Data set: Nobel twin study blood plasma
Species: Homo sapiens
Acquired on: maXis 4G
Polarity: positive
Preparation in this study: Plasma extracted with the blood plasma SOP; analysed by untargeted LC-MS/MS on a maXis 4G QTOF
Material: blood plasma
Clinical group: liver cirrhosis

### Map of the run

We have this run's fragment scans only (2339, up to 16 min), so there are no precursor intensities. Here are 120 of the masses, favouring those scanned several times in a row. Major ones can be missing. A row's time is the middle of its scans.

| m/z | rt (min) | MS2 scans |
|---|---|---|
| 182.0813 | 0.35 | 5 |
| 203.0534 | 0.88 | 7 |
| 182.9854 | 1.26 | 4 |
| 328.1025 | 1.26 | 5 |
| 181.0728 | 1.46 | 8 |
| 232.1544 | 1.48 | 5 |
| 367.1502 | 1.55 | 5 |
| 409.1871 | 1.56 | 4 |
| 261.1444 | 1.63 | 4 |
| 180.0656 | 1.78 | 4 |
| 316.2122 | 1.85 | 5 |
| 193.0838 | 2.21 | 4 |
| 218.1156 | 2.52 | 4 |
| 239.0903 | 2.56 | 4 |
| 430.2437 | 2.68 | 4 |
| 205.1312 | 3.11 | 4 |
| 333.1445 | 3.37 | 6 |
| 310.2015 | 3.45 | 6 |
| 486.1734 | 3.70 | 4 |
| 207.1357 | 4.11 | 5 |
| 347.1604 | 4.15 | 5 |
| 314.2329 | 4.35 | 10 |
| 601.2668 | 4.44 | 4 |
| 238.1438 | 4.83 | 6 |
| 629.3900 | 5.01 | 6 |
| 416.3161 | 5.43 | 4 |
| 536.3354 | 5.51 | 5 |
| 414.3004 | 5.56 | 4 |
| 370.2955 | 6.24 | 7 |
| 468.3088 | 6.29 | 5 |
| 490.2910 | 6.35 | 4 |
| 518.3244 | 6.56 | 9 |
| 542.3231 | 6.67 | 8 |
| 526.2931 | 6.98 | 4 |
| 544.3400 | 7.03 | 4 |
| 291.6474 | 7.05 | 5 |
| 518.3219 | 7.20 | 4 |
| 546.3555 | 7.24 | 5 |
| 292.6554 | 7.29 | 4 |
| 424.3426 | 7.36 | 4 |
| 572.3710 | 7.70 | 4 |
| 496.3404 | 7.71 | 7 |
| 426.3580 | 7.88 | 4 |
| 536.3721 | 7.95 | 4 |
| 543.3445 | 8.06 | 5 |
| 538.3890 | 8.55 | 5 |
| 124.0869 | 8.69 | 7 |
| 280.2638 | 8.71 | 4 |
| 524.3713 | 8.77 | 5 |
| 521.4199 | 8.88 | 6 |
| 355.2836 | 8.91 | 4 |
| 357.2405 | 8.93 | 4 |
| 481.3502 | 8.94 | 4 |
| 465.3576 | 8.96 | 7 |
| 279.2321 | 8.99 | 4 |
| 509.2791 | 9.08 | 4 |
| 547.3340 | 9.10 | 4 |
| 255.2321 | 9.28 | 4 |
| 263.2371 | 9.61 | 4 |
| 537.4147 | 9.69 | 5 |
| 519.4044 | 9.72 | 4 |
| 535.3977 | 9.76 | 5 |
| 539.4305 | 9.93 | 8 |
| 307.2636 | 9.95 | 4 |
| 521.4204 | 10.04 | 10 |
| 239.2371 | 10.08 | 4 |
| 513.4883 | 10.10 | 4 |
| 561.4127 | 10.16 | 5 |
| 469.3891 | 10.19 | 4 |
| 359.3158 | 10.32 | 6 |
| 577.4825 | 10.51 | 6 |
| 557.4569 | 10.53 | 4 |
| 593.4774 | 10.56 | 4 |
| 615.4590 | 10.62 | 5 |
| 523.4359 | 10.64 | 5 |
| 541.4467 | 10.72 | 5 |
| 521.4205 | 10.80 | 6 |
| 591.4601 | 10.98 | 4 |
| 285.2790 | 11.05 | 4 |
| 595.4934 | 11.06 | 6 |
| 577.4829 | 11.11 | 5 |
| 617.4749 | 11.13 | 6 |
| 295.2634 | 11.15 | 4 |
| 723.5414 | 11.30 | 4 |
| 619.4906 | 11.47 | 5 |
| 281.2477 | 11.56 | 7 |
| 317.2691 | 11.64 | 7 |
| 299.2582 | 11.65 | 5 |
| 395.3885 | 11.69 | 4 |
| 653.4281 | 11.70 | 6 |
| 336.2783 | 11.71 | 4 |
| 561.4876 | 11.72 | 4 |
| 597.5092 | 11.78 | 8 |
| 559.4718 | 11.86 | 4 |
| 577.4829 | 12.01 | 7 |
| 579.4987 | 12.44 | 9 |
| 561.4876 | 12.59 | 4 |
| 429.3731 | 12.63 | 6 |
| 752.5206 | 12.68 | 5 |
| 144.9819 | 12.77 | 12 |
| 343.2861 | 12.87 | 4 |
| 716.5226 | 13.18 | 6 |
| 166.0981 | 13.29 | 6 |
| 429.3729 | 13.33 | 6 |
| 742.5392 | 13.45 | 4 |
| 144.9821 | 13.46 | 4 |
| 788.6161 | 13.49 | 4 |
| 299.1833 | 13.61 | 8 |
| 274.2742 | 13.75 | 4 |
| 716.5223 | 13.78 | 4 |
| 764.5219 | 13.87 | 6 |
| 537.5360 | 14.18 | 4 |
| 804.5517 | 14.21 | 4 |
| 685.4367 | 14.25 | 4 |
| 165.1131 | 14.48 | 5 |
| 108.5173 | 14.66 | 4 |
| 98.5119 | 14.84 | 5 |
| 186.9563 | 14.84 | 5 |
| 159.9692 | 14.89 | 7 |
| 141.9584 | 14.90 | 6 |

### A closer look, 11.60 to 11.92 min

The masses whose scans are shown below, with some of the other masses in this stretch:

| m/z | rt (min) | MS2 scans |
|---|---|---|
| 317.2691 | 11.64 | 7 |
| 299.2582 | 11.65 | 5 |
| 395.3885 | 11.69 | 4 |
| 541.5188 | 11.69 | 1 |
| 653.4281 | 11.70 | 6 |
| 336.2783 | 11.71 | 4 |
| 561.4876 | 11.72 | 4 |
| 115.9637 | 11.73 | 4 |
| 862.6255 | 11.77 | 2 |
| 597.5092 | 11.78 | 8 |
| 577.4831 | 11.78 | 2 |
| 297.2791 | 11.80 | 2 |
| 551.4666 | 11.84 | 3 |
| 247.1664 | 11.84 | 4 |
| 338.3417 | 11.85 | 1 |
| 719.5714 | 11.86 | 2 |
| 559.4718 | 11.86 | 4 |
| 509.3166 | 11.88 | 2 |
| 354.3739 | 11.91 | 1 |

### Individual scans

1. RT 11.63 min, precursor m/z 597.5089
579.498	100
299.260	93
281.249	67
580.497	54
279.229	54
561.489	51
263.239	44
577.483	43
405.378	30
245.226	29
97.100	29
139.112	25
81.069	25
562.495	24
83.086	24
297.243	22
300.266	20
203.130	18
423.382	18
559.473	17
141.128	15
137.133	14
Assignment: Ion formula probably C36H69O6+.

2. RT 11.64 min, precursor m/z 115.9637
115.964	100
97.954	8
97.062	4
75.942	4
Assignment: Reads as inorganic or metal-containing ion. A better scan would help confirm this.

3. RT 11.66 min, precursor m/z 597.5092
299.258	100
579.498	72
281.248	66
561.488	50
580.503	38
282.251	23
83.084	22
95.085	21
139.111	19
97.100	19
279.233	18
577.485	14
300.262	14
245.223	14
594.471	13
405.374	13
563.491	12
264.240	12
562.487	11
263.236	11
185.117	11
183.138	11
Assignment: Ion formula probably C36H69O6+.
Peak formulas, by exact mass:
  95.085 C7H11+
  139.111 C9H15O+
  183.138 C11H19O2+
  185.117 C10H17O3+
  263.236 C18H31O+
  281.248 C18H33O2+
  299.258 C18H35O3+
  405.374 C27H49O2+
  561.488 C36H65O4+ loss of 2 H2O
  579.498 C36H67O5+ loss of H2O

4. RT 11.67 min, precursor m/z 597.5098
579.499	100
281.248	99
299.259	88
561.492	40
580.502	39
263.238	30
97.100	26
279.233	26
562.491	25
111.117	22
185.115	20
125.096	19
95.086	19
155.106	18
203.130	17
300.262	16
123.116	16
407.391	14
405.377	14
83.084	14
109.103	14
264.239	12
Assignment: Ion formula probably C36H69O6+.
Peak formulas, by exact mass:
  95.086 C7H11+
  97.100 C7H13+
  111.117 C8H15+
  123.116 C9H15+
  125.096 C8H13O+
  155.106 C9H15O2+
  281.248 C18H33O2+
  299.259 C18H35O3+
  579.499 C36H67O5+ loss of H2O

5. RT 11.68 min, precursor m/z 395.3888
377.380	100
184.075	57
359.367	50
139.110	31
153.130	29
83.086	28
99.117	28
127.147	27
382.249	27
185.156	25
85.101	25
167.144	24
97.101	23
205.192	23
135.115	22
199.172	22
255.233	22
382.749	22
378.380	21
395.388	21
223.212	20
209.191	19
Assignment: Precursor loses 2 H2O to 359.367. Small ions: 99.117 C7H15+, 97.101 C7H13+, 85.101 C6H13+, 83.086 C6H11+.

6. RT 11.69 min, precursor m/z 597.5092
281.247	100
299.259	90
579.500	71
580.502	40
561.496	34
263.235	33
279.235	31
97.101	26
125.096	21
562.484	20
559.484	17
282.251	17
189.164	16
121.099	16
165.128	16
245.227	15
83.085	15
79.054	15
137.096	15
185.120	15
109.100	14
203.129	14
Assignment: Ion formula probably C36H69O6+.
Peak formulas, by exact mass:
  79.054 C6H7+
  83.085 C6H11+
  97.101 C7H13+
  125.096 C8H13O+
  137.096 C9H13O+
  165.128 C11H17O+
  189.164 C14H21+
  245.227 C18H29+
  281.247 C18H33O2+
  299.259 C18H35O3+
  579.500 C36H67O5+ loss of H2O

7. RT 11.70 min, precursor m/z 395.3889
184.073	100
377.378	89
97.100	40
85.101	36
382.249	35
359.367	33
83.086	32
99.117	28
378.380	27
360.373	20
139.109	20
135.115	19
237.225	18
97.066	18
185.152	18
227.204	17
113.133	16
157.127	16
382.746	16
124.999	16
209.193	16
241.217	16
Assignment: Precursor loses H2O to 377.378, 2 H2O to 359.367. Small ions: 113.133 C8H17+, 99.117 C7H15+, 85.101 C6H13+.

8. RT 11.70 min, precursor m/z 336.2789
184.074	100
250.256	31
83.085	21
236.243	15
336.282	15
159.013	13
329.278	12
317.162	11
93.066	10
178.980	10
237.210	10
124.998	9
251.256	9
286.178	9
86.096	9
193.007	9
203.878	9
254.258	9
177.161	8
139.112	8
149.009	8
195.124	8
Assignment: Small ions: 86.096 C5H12N+, 83.085 C6H11+.

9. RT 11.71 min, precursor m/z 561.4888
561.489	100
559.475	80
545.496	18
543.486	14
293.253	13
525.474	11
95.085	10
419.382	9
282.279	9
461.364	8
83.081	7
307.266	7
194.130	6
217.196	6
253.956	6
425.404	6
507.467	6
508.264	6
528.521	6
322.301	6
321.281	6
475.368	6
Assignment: Ion formula probably C36H65O4+.

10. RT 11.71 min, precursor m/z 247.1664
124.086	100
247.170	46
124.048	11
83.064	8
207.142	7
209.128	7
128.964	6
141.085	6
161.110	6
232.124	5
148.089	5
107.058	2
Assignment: Composition C12H19N6+; not identified further. A better scan would help confirm this.
Peak formulas, by exact mass:
  124.086 C6H10N3+

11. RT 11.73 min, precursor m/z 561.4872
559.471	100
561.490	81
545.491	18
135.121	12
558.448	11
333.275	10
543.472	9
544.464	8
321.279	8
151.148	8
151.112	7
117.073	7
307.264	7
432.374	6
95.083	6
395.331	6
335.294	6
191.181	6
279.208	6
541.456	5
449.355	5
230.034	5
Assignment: Ion formula probably C36H65O4+.

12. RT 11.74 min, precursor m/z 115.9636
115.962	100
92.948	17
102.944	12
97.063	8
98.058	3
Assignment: Reads as inorganic or metal-containing ion.

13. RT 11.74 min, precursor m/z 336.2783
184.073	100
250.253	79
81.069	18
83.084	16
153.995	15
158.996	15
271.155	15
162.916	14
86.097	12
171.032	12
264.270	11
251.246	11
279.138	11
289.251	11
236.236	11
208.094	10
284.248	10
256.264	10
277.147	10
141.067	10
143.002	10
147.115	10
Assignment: Small ions: 86.097 C5H12N+, 81.069 C6H9+.

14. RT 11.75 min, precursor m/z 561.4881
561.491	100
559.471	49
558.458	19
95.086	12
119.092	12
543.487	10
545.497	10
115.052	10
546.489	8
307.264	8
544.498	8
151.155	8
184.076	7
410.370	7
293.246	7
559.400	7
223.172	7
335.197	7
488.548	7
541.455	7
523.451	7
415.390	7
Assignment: Small ions: 95.086 C7H11+.

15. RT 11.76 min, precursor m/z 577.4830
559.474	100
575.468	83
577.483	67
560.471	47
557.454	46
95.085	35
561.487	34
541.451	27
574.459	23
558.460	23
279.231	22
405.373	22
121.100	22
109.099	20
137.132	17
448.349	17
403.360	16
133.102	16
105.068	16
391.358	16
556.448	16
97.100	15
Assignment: Composition C36H65O5+; not identified further.

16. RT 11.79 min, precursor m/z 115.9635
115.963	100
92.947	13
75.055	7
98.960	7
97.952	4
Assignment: Reads as inorganic or metal-containing ion.

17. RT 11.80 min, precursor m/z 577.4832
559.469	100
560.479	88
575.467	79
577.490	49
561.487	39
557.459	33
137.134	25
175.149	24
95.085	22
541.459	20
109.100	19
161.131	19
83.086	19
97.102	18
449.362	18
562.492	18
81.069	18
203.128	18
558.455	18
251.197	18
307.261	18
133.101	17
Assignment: Ion formula probably C36H65O5+.

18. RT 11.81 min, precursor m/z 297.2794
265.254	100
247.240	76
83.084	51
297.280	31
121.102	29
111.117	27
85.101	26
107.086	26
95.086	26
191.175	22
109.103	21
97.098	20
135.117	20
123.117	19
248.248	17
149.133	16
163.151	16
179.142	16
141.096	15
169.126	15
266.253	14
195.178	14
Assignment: Composition C19H37O2+; not identified further.

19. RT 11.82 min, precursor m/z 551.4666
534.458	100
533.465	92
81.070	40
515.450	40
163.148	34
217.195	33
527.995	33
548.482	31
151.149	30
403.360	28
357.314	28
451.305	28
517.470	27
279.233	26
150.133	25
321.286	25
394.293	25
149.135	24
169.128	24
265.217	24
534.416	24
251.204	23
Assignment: Ion formula probably C34H63O5+. A better scan would help confirm this. Some main peaks are unassigned, so the spectrum may be mixed.

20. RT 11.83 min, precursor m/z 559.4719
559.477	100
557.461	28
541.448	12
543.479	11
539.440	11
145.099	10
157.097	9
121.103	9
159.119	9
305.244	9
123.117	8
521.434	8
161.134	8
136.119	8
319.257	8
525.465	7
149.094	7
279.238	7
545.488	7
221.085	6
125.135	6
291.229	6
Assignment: Small ions: 157.097 C7H13N2O2+, 123.117 C9H15+.

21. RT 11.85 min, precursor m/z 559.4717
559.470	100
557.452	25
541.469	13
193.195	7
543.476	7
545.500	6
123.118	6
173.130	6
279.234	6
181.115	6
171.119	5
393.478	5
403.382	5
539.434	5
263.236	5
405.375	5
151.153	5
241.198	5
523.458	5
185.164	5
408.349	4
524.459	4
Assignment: Ion formula probably C36H63O4+.

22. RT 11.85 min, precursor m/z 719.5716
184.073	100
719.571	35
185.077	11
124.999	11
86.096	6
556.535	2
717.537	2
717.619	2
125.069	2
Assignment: Ion C39H80N2O7P+, likely [M+H]+ of C39H79N2O7P; structure open.
Peak formulas, by exact mass:
  86.096 C5H12N+
  124.999 C2H6O4P+
  184.073 C5H15NO4P+
  719.571 precursor

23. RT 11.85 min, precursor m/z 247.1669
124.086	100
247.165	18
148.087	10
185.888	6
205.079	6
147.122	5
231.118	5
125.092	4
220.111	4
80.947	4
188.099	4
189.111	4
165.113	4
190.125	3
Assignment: Composition C12H19N6+; not identified further. A better scan would help confirm this.
Peak formulas, by exact mass:
  124.086 C6H10N3+
  148.087 C8H10N3+ loss of C4H9N3
  247.165 precursor

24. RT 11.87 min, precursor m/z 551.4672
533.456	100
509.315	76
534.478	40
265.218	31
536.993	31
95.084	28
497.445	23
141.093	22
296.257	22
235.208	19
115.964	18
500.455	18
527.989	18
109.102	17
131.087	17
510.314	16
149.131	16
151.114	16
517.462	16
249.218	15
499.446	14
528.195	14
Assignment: Ion formula probably C34H63O5+. Some main peaks are unassigned, so the spectrum may be mixed.

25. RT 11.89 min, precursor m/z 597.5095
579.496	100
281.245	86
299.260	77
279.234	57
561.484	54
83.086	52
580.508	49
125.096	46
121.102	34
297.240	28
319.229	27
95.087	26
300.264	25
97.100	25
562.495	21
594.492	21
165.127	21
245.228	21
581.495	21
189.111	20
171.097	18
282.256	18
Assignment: Ion formula probably C36H69O6+. A better scan would help confirm this.

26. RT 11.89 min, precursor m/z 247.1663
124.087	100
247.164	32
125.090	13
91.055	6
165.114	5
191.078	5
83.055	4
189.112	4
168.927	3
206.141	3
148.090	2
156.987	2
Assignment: Composition C12H19N6+; not identified further. A better scan would help confirm this.
Peak formulas, by exact mass:
  91.055 C7H7+
  124.087 C6H10N3+
  165.114 C8H13N4+ loss of C4H6N2
  247.164 precursor

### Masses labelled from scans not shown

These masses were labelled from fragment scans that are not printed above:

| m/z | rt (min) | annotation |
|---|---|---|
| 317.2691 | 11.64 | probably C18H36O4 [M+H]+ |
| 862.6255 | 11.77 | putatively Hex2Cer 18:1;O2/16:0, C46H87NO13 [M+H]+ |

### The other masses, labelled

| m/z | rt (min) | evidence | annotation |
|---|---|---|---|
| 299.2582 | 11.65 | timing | probably [M+H-H2O]+ of the molecule that gives 317.2691 (C18H36O4) |
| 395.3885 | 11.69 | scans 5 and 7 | unassigned |
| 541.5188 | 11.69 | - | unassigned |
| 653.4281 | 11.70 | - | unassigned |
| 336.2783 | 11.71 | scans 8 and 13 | unassigned |
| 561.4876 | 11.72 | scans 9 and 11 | tentatively C36H65O4+ |
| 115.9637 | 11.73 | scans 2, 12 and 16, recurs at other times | probably an inorganic or metal-containing ion (perhaps background, or a peak's tail) |
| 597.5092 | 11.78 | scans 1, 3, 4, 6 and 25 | tentatively C36H69O6+ |
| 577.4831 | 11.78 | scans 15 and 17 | probably C36H65O5+ |
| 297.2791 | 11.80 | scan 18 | probably C19H37O2+ |
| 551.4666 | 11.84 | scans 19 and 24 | tentatively C34H63O5+ (the spectrum may be mixed) |
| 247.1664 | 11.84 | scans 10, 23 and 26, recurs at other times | probably C12H19N6+ (perhaps background, or a peak's tail) |
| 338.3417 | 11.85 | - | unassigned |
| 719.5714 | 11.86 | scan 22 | probably C39H79N2O7P [M+H]+ |
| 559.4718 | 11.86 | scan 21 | tentatively C36H63O4+ |
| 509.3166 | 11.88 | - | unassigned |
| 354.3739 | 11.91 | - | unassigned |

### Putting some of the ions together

- At 11.64 min, 2 masses probably come from one molecule, C18H36O4: 317.2691 [M+H]+ and 299.2582 [M+H-H2O]+.